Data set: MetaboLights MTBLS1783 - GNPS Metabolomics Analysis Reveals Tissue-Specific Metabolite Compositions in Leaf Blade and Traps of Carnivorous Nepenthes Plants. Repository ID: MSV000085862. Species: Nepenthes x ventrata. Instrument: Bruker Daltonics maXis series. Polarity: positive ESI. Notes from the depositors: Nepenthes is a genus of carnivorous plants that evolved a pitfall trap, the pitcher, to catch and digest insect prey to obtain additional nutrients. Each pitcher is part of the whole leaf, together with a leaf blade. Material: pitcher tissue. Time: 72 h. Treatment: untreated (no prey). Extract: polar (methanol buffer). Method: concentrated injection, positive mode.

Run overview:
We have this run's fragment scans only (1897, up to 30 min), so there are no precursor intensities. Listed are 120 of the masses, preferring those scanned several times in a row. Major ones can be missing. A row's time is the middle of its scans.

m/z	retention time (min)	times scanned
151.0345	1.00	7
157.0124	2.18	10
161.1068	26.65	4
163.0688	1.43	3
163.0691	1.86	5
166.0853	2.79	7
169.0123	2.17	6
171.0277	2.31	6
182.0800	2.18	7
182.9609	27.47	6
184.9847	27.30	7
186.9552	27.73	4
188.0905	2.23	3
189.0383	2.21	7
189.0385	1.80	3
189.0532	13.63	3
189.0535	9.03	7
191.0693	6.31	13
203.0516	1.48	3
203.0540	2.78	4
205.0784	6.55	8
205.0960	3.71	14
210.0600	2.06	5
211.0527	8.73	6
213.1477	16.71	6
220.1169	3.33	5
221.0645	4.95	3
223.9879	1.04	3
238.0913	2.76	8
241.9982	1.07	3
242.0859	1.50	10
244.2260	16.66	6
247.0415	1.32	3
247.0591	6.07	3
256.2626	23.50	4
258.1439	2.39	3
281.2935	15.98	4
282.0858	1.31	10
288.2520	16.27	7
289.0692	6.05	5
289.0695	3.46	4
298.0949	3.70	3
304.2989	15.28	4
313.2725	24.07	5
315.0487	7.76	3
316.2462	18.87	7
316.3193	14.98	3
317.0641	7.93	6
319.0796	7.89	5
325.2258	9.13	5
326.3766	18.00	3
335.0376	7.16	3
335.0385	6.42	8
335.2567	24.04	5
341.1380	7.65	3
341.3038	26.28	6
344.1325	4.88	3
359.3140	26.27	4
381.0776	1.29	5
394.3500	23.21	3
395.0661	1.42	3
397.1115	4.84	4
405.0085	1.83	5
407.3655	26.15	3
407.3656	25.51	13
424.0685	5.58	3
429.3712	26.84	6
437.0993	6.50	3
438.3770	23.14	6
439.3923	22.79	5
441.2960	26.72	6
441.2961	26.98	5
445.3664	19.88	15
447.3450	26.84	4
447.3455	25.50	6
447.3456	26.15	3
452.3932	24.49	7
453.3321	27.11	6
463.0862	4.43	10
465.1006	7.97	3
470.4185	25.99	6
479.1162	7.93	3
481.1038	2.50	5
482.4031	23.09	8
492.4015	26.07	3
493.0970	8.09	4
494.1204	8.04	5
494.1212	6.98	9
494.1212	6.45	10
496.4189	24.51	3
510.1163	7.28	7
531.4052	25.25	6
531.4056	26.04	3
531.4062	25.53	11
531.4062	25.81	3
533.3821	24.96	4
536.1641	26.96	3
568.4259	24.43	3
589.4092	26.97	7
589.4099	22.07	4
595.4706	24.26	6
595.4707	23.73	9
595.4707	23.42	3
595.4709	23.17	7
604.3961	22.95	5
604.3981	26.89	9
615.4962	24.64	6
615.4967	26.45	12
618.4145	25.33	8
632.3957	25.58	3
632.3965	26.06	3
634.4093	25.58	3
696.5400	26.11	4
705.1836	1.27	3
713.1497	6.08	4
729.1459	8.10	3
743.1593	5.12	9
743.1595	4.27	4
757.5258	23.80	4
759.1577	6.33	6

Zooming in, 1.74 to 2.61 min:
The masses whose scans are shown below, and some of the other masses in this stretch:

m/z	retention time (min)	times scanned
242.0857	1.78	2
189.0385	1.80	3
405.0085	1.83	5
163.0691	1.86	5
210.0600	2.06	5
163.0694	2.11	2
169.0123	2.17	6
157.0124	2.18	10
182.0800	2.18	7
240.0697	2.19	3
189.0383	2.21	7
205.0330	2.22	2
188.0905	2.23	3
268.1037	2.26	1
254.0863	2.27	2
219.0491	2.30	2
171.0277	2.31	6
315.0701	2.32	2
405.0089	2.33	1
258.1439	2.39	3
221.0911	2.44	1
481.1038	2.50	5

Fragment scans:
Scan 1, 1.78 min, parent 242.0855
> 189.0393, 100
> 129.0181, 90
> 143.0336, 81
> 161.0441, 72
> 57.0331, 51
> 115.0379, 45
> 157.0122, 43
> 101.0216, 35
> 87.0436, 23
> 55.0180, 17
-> Likely formula C7H12O8 ([M+NH4]+, ion C7H16NO8+).
Assigned peaks: 189.0393: C7H9O6+ (2 H2O + NH3 lost) | 161.0441: C6H9O5+ | 157.0122: C6H5O5+ | 143.0336: C6H7O4+ | 129.0181: C5H5O4+ | 115.0379: C5H7O3+ | 87.0436: C4H7O2+ | 57.0331: C3H5O+ | 55.0180: C3H3O+

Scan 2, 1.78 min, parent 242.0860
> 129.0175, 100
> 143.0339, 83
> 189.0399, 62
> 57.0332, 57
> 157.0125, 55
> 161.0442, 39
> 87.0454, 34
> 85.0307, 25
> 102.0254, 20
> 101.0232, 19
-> Likely formula C7H12O8 ([M+NH4]+, ion C7H16NO8+).
Assigned peaks: 189.0399: C7H9O6+ (2 H2O + NH3 lost) | 161.0442: C6H9O5+ | 157.0125: C6H5O5+ | 143.0339: C6H7O4+ | 129.0175: C5H5O4+ | 101.0232: C4H5O3+ | 57.0332: C3H5O+

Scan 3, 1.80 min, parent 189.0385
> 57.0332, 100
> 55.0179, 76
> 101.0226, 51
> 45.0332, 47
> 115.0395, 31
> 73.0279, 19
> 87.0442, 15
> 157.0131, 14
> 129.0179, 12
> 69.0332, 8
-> Appears at about the same time as scan 1, and together they fit one molecule, C7H12O8, as [M+NH4]+ there and [M+H-2H2O]+ here. The ion is then C7H9O6+.
Assigned peaks: 157.0131: C6H5O5+ (CH4O lost) | 129.0179: C5H5O4+ (C2H4O2 lost) | 115.0395: C5H7O3+ (C2H2O3 lost) | 101.0226: C4H5O3+ (C3H4O3 lost) | 87.0442: C4H7O2+ | 73.0279: C3H5O2+ | 69.0332: C4H5O+ | 57.0332: C3H5O+ | 55.0179: C3H3O+ | 45.0332: C2H5O+
Ranked candidates for C7H8O6 [M+H]+: 5-(1-hydroxy-2-methoxyethyl)oxolane-2,3,4-trione, COCC(O)C1OC(=O)C(=O)C1=O, p=0.05 | COC1=C(O)C(=O)OC1C(=O)CO (in silico), p=0.04 | COC(=O)C1OC(=O)C(O)=C1OC (in silico), p=0.04 | something else, p=0.87

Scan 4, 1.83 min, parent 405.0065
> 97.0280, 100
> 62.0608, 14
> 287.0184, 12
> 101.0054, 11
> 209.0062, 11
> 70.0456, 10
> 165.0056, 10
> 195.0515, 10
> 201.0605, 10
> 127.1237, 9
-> Uridine 5'-diphosphate, O=c1ccn(C2OC(COP(=O)(O)OP(=O)(O)O)C(O)C2O)c(=O)[nH]1; C9H14N2O12P2, [M+H]+. No standard was run. Likely class: Pyrimidine nucleotides.
Assigned peaks: 287.0184: C6H13N2O7P2+ | 209.0062: C2H10O9P+ | 201.0605: C5H13O8+ | 195.0515: C5H12N2O4P+ | 165.0056: C3H6N2O4P+ | 127.1237: C7H15N2+ | 97.0280: C5H5O2+ | 62.0608: C2H8NO+
Ranked candidates for C9H14N2O12P2 [M+H]+: Uridine 5'-diphosphate, O=c1ccn(C2OC(COP(=O)(O)OP(=O)(O)O)C(O)C2O)c(=O)[nH]1, p=0.91 | something else, p=0.09

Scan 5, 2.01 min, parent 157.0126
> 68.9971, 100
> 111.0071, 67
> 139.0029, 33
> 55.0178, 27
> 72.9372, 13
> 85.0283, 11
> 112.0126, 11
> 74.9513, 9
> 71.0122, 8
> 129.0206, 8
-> Ion formula C6H5O5+; adduct and structure open. May be an in-source fragment.
Assigned peaks: 111.0071: C5H3O3+ (CH2O2 lost) | 85.0283: C4H5O2+ (C2O3 lost) | 71.0122: C3H3O2+ (C3H2O3 lost) | 68.9971: C3HO2+ (C3H4O3 lost) | 55.0178: C3H3O+

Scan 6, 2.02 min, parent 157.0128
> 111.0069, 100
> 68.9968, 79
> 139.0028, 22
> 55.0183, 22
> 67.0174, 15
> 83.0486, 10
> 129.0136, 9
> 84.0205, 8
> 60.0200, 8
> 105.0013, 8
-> Ion formula C6H5O5+; adduct and structure open. May be an in-source fragment.
Assigned peaks: 111.0069: C5H3O3+ (CH2O2 lost) | 68.9968: C3HO2+ (C3H4O3 lost) | 67.0174: C4H3O+ (C2H2O4 lost) | 55.0183: C3H3O+

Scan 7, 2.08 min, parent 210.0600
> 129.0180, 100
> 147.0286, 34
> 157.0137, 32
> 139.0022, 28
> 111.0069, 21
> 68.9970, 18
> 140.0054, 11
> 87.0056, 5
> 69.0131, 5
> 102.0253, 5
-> Citric acid, C6H8O7, [M+NH4]+, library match (level 2). SMILES OC(=O)CC(O)(CC(=O)O)C(=O)O. Belongs to Organic acids and derivatives / Carboxylic acids and derivatives.
Assigned peaks: 157.0137: C6H5O5+ (2 H2O + NH3 lost) | 147.0286: C5H7O5+ (CH5NO2 lost) | 129.0180: C5H5O4+ | 111.0069: C5H3O3+ | 68.9970: C3HO2+

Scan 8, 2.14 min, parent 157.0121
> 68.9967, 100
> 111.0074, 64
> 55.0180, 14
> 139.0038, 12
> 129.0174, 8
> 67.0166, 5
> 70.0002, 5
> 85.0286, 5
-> Likely formula C6H4O5 ([M+H]+, ion C6H5O5+). This scan alone may not settle the call.
Assigned peaks: 129.0174: C5H5O4+ (CO lost) | 111.0074: C5H3O3+ (CH2O2 lost) | 85.0286: C4H5O2+ (C2O3 lost) | 68.9967: C3HO2+ (C3H4O3 lost) | 55.0180: C3H3O+
Ranked candidates for C6H4O5 [M+H]+: 4-hydroxy-6-oxopyran-2-carboxylic acid, O=C(O)c1cc(O)cc(=O)o1, p=0.19 | 2-hydroxy-6-oxopyran-4-carboxylic acid, O=C(O)c1cc(O)oc(=O)c1, p=0.08 | something else, p=0.73

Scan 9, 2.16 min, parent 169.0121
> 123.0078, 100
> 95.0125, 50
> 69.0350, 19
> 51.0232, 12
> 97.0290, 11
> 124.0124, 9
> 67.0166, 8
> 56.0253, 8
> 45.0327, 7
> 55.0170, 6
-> Ion formula C7H5O5+; adduct and structure open.
Assigned peaks: 97.0290: C5H5O2+ (C2O3 lost) | 95.0125: C5H3O2+ (C2H2O3 lost) | 67.0166: C4H3O+ | 55.0170: C3H3O+ | 51.0232: C4H3+

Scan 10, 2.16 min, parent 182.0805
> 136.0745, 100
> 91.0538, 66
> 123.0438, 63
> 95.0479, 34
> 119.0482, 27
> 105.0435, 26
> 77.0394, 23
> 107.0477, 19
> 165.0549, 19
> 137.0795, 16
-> Level 3: C9H11NO3 | [M+H]+ | Tyrosine or isomer | NC(Cc1ccc(O)cc1)C(=O)O. (Organic acids and derivatives > Carboxylic acids and derivatives).
Assigned peaks: 165.0549: C9H9O3+ (NH3 lost) | 136.0745: C8H10NO+ (CH2O2 lost) | 123.0438: C7H7O2+ (C2H5NO lost) | 119.0482: C8H7O+ (CH5NO2 lost) | 95.0479: C6H7O+ (C3H5NO2 lost) | 91.0538: C7H7+ (C2H5NO3 lost) | 77.0394: C6H5+

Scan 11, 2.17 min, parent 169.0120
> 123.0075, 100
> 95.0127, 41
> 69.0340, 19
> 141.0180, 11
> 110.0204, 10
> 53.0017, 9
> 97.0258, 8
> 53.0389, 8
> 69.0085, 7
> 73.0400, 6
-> Ion formula C7H5O5+; adduct and structure open.
Assigned peaks: 141.0180: C6H5O4+ (CO lost) | 95.0127: C5H3O2+ (C2H2O3 lost) | 69.0340: C4H5O+ (C3O4 lost) | 53.0389: C4H5+ | 53.0017: C3HO+

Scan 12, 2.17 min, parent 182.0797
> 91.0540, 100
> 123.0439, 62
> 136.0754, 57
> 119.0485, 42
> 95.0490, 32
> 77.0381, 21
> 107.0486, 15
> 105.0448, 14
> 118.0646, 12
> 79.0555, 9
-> Level 3: C9H11NO3 | [M+H]+ | Tyrosine or isomer | NC(Cc1ccc(O)cc1)C(=O)O. Belongs to Organic acids and derivatives > Carboxylic acids and derivatives.
Assigned peaks: 136.0754: C8H10NO+ (CH2O2 lost) | 123.0439: C7H7O2+ (C2H5NO lost) | 119.0485: C8H7O+ (CH5NO2 lost) | 118.0646: C8H8N+ (CH2O2 + H2O lost) | 107.0486: C7H7O+ (C2H5NO2 lost) | 95.0490: C6H7O+ (C3H5NO2 lost) | 91.0540: C7H7+ (C2H5NO3 lost) | 77.0381: C6H5+

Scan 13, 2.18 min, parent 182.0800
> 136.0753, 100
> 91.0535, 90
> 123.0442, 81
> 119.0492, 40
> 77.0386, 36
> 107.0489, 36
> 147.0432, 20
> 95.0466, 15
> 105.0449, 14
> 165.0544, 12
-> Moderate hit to Tyrosine, NC(Cc1ccc(O)cc1)C(=O)O; C9H11NO3 as [M+H]+. The formula is firmer than the structure. Compound class: Organic acids and derivatives > Carboxylic acids and derivatives.
Assigned peaks: 165.0544: C9H9O3+ (NH3 lost) | 147.0432: C9H7O2+ (H2O + NH3 lost) | 136.0753: C8H10NO+ (CH2O2 lost) | 123.0442: C7H7O2+ (C2H5NO lost) | 119.0492: C8H7O+ (CH5NO2 lost) | 107.0489: C7H7O+ (C2H5NO2 lost) | 91.0535: C7H7+ (C2H5NO3 lost) | 77.0386: C6H5+

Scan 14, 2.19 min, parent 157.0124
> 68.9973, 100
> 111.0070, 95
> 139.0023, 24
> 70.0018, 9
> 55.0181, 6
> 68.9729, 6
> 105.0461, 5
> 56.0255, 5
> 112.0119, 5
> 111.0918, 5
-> Likely formula C6H4O5 ([M+H]+, ion C6H5O5+).
Assigned peaks: 111.0070: C5H3O3+ (CH2O2 lost) | 68.9973: C3HO2+ (C3H4O3 lost) | 55.0181: C3H3O+
Ranked candidates for C6H4O5 [M+H]+: 4-hydroxy-6-oxopyran-2-carboxylic acid, O=C(O)c1cc(O)cc(=O)o1, p=0.09 | 2-hydroxy-6-oxopyran-4-carboxylic acid, O=C(O)c1cc(O)oc(=O)c1, p=0.09 | 4-hydroxy-6-oxopyran-3-carboxylic acid, O=C(O)c1coc(=O)cc1O, p=0.06 | something else, p=0.76

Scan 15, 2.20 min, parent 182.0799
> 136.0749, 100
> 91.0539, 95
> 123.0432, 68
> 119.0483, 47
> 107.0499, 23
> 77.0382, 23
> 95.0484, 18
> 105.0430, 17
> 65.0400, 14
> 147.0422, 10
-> C9H11NO3, seen as [M+H]+. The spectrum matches Tyrosine, O=C(O)C(N)Cc1ccc(O)cc1 (MSI level 2). Class: Organic acids and derivatives / Carboxylic acids and derivatives.
Assigned peaks: 136.0749: C8H10NO+ tyrosine immonium | 123.0432: C7H7O2+ (C2H5NO lost) | 119.0483: C8H7O+ (CH5NO2 lost) | 107.0499: C7H7O+ hydroxybenzyl | 95.0484: C6H7O+ (piece *c1ccc(O)cc1) | 91.0539: C7H7+ benzyl/tropylium | 77.0382: C6H5+ phenyl

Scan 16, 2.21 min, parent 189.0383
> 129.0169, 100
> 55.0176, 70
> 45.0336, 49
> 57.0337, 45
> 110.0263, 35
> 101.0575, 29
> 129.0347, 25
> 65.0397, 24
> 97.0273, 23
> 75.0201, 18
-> Ion formula probably C7H9O6+. This scan alone may not settle the call.

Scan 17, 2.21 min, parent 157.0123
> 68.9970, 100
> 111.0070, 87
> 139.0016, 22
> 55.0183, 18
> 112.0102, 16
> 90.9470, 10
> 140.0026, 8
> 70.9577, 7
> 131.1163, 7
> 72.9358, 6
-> Likely formula C6H4O5 ([M+H]+, ion C6H5O5+). This scan alone may not settle the call.
Assigned peaks: 111.0070: C5H3O3+ (CH2O2 lost) | 68.9970: C3HO2+ (C3H4O3 lost) | 55.0183: C3H3O+
Ranked candidates for C6H4O5 [M+H]+: 4-hydroxy-6-oxopyran-2-carboxylic acid, O=C(O)c1cc(O)cc(=O)o1, p=0.19 | 2-hydroxy-6-oxopyran-4-carboxylic acid, O=C(O)c1cc(O)oc(=O)c1, p=0.08 | something else, p=0.73

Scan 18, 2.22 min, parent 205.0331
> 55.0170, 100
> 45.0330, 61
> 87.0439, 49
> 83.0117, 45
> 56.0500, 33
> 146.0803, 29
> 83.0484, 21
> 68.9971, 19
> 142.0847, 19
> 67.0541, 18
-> Ion formula probably C7H9O7+.
Assigned peaks: 87.0439: C4H7O2+ | 83.0484: C5H7O+ | 83.0117: C4H3O2+ | 68.9971: C3HO2+ | 55.0170: C3H3O+ | 45.0330: C2H5O+

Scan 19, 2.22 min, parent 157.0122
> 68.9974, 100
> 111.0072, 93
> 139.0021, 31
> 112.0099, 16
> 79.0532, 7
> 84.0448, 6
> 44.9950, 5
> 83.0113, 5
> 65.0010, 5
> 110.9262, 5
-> Likely formula C6H4O5 ([M+H]+, ion C6H5O5+). This scan alone may not settle the call.
Assigned peaks: 111.0072: C5H3O3+ (CH2O2 lost) | 68.9974: C3HO2+ (C3H4O3 lost)
Ranked candidates for C6H4O5 [M+H]+: 4-hydroxy-6-oxopyran-2-carboxylic acid, O=C(O)c1cc(O)cc(=O)o1, p=0.19 | 2-hydroxy-6-oxopyran-4-carboxylic acid, O=C(O)c1cc(O)oc(=O)c1, p=0.08 | something else, p=0.73

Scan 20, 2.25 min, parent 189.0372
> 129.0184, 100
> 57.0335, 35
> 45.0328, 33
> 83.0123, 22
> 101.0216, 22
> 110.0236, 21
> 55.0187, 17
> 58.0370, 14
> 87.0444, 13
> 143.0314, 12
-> Ion formula probably C7H9O6+. This scan alone may not settle the call.
Assigned peaks: 129.0184: C5H5O4+ (C2H4O2 lost) | 87.0444: C4H7O2+ | 83.0123: C4H3O2+ | 57.0335: C3H5O+ | 55.0187: C3H3O+ | 45.0328: C2H5O+

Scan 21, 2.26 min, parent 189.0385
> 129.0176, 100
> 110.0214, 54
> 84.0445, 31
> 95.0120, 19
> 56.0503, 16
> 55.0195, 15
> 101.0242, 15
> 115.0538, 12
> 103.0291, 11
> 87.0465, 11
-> Ion formula probably C7H9O6+.
Assigned peaks: 129.0176: C5H5O4+ (C2H4O2 lost) | 101.0242: C4H5O3+ (C3H4O3 lost) | 95.0120: C5H3O2+ (C2H6O4 lost)
Ranked candidates for C7H8O6 [M+H]+: methyl 5-hydroxy-3,4-dioxooxane-2-carboxylate, COC(=O)C1OCC(O)C(=O)C1=O, p=0.14 | dimethyl 2,4-dioxopentanedioate, COC(=O)C(=O)CC(=O)C(=O)OC, p=0.10 | 2-(methoxycarbonylmethyl)but-2-enedioic acid, COC(=O)CC(=CC(=O)O)C(=O)O, p=0.08 | something else, p=0.68

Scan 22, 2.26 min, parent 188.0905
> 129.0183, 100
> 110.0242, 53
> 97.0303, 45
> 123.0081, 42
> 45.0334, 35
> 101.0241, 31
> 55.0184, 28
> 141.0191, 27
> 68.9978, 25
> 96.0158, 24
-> Likely formula C8H13NO4 ([M+H]+, ion C8H14NO4+).
Assigned peaks: 129.0183: C5H5O4+ (C3H9N lost) | 110.0242: C5H4NO2+ | 101.0241: C4H5O3+ (C4H9NO lost) | 68.9978: C3HO2+ | 55.0184: C3H3O+ | 45.0334: C2H5O+

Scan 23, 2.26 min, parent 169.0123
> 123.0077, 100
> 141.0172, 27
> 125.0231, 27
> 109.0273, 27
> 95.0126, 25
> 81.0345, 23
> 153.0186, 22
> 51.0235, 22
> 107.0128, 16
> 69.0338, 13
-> Ion formula C7H5O5+; adduct and structure open.
Assigned peaks: 141.0172: C6H5O4+ (CO lost) | 125.0231: C6H5O3+ (CO2 lost) | 95.0126: C5H3O2+ (C2H2O3 lost) | 81.0345: C5H5O+ (C2O4 lost) | 69.0338: C4H5O+ (C3O4 lost) | 51.0235: C4H3+

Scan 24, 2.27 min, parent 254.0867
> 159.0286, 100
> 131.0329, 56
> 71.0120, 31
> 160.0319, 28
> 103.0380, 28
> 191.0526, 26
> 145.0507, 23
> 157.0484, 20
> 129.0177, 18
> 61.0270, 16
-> Likely formula C8H12O8 ([M+NH4]+, ion C8H16NO8+).
Assigned peaks: 159.0286: C6H7O5+ | 157.0484: C7H9O4+ | 131.0329: C5H7O4+ | 129.0177: C5H5O4+ | 103.0380: C4H7O3+ | 71.0120: C3H3O2+
Ranked candidates for C8H12O8 [M+NH4]+: COC(=O)C(O)C(O)(CC(=O)O)C(=O)OC, p=0.11 | COC(=O)C1OC(O)C(O)OC1C(=O)OC (in silico), p=0.04 | something else, p=0.85

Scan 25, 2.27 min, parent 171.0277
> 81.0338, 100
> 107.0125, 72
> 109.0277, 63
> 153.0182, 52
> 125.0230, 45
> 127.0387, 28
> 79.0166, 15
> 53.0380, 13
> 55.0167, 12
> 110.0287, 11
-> Tentative: Gallic acid (C7H6O5, [M+H]+), Oc1c(O)cc(C(=O)O)cc1O, or a close isomer. Belongs to Benzenoids / Benzene and substituted derivatives.
Assigned peaks: 153.0182: C7H5O4+ (H2O lost) | 127.0387: C6H7O3+ (CO2 lost) | 125.0230: C6H5O3+ (CH2O2 lost) | 109.0277: C6H5O2+ (CH2O3 lost) | 81.0338: C5H5O+ (C2H2O4 lost) | 55.0167: C3H3O+ | 53.0380: C4H5+

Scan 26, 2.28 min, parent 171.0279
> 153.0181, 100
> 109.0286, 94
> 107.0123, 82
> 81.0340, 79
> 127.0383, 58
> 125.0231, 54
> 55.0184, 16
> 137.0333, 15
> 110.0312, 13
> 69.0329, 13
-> Formula C7H6O5, ion [M+H]+. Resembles Gallic acid (O=C(O)c1cc(O)c(O)c(O)c1) but not peak for peak; possibly an isomer. Compound class: Benzenoids > Benzene and substituted derivatives.
Assigned peaks: 153.0181: C7H5O4+ (H2O lost) | 127.0383: C6H7O3+ (CO2 lost) | 125.0231: C6H5O3+ (CH2O2 lost) | 109.0286: C6H5O2+ (CH2O3 lost) | 81.0340: C5H5O+ (C2H2O4 lost) | 69.0329: C4H5O+ | 55.0184: C3H3O+

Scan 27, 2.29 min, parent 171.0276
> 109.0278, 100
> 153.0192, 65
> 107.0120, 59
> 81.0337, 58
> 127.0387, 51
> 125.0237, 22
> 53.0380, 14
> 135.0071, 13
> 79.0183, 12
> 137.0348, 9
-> Gallic acid, O=C(O)c1cc(O)c(O)c(O)c1; C7H6O5, [M+H]+. No standard was run. Likely class: Benzene and substituted derivatives.
Assigned peaks: 127.0387: C6H7O3+ (CO2 lost) | 125.0237: C6H5O3+ (CH2O2 lost) | 109.0278: C6H5O2+ (CH2O3 lost) | 81.0337: C5H5O+ (C2H2O4 lost) | 79.0183: C5H3O+ (C2H4O4 lost) | 53.0380: C4H5+
Ranked candidates for C7H6O5 [M+H]+: Gallic acid, O=C(O)c1cc(O)c(O)c(O)c1, p=0.96 | something else, p=0.04

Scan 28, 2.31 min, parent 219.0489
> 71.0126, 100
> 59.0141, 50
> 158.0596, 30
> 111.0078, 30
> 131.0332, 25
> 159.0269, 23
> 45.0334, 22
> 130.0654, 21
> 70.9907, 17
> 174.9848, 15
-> Appears at about the same time as scan 24, and the two masses fit one molecule, C8H12O8, as [M+NH4]+ there and [M+H-H2O]+ here. The ion is then C8H11O7+.

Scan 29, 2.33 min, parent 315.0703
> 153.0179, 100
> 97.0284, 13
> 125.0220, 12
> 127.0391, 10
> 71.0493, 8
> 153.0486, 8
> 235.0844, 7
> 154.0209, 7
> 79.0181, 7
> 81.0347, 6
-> Likely formula C13H14O9 ([M+H]+, ion C13H15O9+).
Assigned peaks: 153.0179: C7H5O4+ | 127.0391: C6H7O3+ | 125.0220: C6H5O3+ | 97.0284: C5H5O2+ | 79.0181: C5H3O+ | 71.0493: C4H7O+

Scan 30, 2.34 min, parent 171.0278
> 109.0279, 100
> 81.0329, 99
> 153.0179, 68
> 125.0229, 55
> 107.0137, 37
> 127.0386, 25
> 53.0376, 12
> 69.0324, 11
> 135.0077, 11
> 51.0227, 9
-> Tentative: Gallic acid (C7H6O5, [M+H]+), O=C(O)c1cc(O)c(O)c(O)c1, or a close isomer. Class: Benzenoids / Benzene and substituted derivatives.
Assigned peaks: 153.0179: C7H5O4+ (H2O lost) | 127.0386: C6H7O3+ (CO2 lost) | 125.0229: C6H5O3+ (CH2O2 lost) | 109.0279: C6H5O2+ (CH2O3 lost) | 81.0329: C5H5O+ (C2H2O4 lost) | 69.0324: C4H5O+ | 53.0376: C4H5+

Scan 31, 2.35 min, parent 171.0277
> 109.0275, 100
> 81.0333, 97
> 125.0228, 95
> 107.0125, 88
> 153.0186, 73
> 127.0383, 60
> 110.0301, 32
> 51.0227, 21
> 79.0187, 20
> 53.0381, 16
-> Level 3: C7H6O5 | [M+H]+ | Gallic acid or isomer | Oc1cc(C(=O)O)cc(O)c1O. Belongs to Benzenoids / Benzene and substituted derivatives.
Assigned peaks: 153.0186: C7H5O4+ (H2O lost) | 127.0383: C6H7O3+ (CO2 lost) | 125.0228: C6H5O3+ (CH2O2 lost) | 109.0275: C6H5O2+ (CH2O3 lost) | 81.0333: C5H5O+ (C2H2O4 lost) | 53.0381: C4H5+

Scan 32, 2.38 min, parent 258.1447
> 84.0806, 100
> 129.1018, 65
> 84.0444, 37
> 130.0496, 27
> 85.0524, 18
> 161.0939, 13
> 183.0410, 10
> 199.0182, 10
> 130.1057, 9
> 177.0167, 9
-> Ion formula probably C11H20N3O4+. Likely class: Carboxylic acids and derivatives. This scan alone may not settle the call.
Assigned peaks: 161.0939: C9H11N3+• | 130.0496: C5H8NO3+ | 129.1018: C6H13N2O+ | 84.0806: C5H10N+ | 84.0444: C4H6NO+

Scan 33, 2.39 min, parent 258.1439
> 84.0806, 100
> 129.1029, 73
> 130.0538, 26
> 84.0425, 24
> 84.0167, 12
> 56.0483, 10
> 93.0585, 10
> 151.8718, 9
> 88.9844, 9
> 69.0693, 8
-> Likely formula C11H19N3O4 ([M+H]+, ion C11H20N3O4+). Likely class: Carboxylic acids and derivatives. This scan alone may not settle the call.
Assigned peaks: 129.1029: C6H13N2O+ | 84.0806: C5H10N+ | 69.0693: C5H9+ | 56.0483: C3H6N+

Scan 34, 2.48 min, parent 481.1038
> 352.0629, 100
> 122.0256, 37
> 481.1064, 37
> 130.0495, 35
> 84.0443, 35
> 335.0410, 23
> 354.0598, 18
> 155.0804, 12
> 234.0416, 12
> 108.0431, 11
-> Mass differences fit C5H7NO3 to 352.0629. By mass alone: 130.0495 C5H8NO3+, 84.0443 C4H6NO+. Possible markers: 84.0443 (glutamate or glutamine fragment). No confident formula. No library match.

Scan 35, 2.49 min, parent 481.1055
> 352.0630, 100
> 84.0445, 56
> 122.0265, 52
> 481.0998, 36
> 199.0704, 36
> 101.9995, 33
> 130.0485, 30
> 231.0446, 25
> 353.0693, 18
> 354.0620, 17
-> Mass differences fit C5H7NO3 to 352.0630. By mass alone: 84.0445 C4H6NO+. Possible markers: 84.0445 (glutamate or glutamine fragment). No confident formula. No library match.

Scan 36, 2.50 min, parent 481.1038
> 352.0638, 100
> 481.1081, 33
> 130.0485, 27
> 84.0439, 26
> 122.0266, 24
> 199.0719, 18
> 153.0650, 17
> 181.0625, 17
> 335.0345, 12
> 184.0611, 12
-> Mass differences fit C5H7NO3 to 352.0638. By mass alone: 84.0439 C4H6NO+. Possible markers: 84.0439 (glutamate or glutamine fragment). Ranked ion formulas (unconfirmed): C16H25N4O9S2+, score 0.13. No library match.

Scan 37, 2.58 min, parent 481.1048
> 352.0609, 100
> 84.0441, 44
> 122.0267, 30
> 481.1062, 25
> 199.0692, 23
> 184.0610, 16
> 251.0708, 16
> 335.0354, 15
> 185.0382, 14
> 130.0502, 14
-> By mass alone: 130.0502 C5H8NO3+, 84.0441 C4H6NO+. Possible markers: 84.0441 (glutamate or glutamine fragment). No confident formula. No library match.

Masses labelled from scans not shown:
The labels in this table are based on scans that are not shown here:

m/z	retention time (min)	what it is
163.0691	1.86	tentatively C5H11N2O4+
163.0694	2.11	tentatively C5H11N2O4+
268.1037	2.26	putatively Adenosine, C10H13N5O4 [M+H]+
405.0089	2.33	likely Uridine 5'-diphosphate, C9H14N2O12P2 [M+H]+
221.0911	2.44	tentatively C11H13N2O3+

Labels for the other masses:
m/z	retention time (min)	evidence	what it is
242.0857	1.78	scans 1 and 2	probably C7H12O8 [M+NH4]+
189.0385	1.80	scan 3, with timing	probably [M+H-2H2O]+ of the molecule that gives 242.0857 (C7H12O8)
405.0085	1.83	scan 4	Uridine 5'-diphosphate, C9H14N2O12P2 [M+H]+
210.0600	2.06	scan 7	putatively Citric acid, C6H8O7 [M+NH4]+
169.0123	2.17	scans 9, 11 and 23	C7H5O5+
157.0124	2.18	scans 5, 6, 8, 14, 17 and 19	probably C6H4O5 [M+H]+
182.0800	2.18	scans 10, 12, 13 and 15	putatively Tyrosine, C9H11NO3 [M+H]+
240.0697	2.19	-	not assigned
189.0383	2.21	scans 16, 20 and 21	tentatively C7H9O6+
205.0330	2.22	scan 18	tentatively C7H9O7+
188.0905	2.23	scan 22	probably C8H13NO4 [M+H]+
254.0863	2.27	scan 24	probably C8H12O8 [M+NH4]+
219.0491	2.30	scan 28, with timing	probably [M+H-H2O]+ of the molecule that gives 254.0863 (C8H12O8)
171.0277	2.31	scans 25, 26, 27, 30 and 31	Gallic acid, C7H6O5 [M+H]+
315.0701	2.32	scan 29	probably C13H14O9 [M+H]+
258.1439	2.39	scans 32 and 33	probably C11H19N3O4 [M+H]+
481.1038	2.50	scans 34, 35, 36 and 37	not assigned

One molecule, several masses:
- At 1.78 min, 2 masses probably come from one molecule, C7H12O8: 242.0857 [M+NH4]+ and 189.0385 [M+H-2H2O]+.
- At 2.27 min, 2 masses probably come from one molecule, C8H12O8: 254.0863 [M+NH4]+ and 219.0491 [M+H-H2O]+.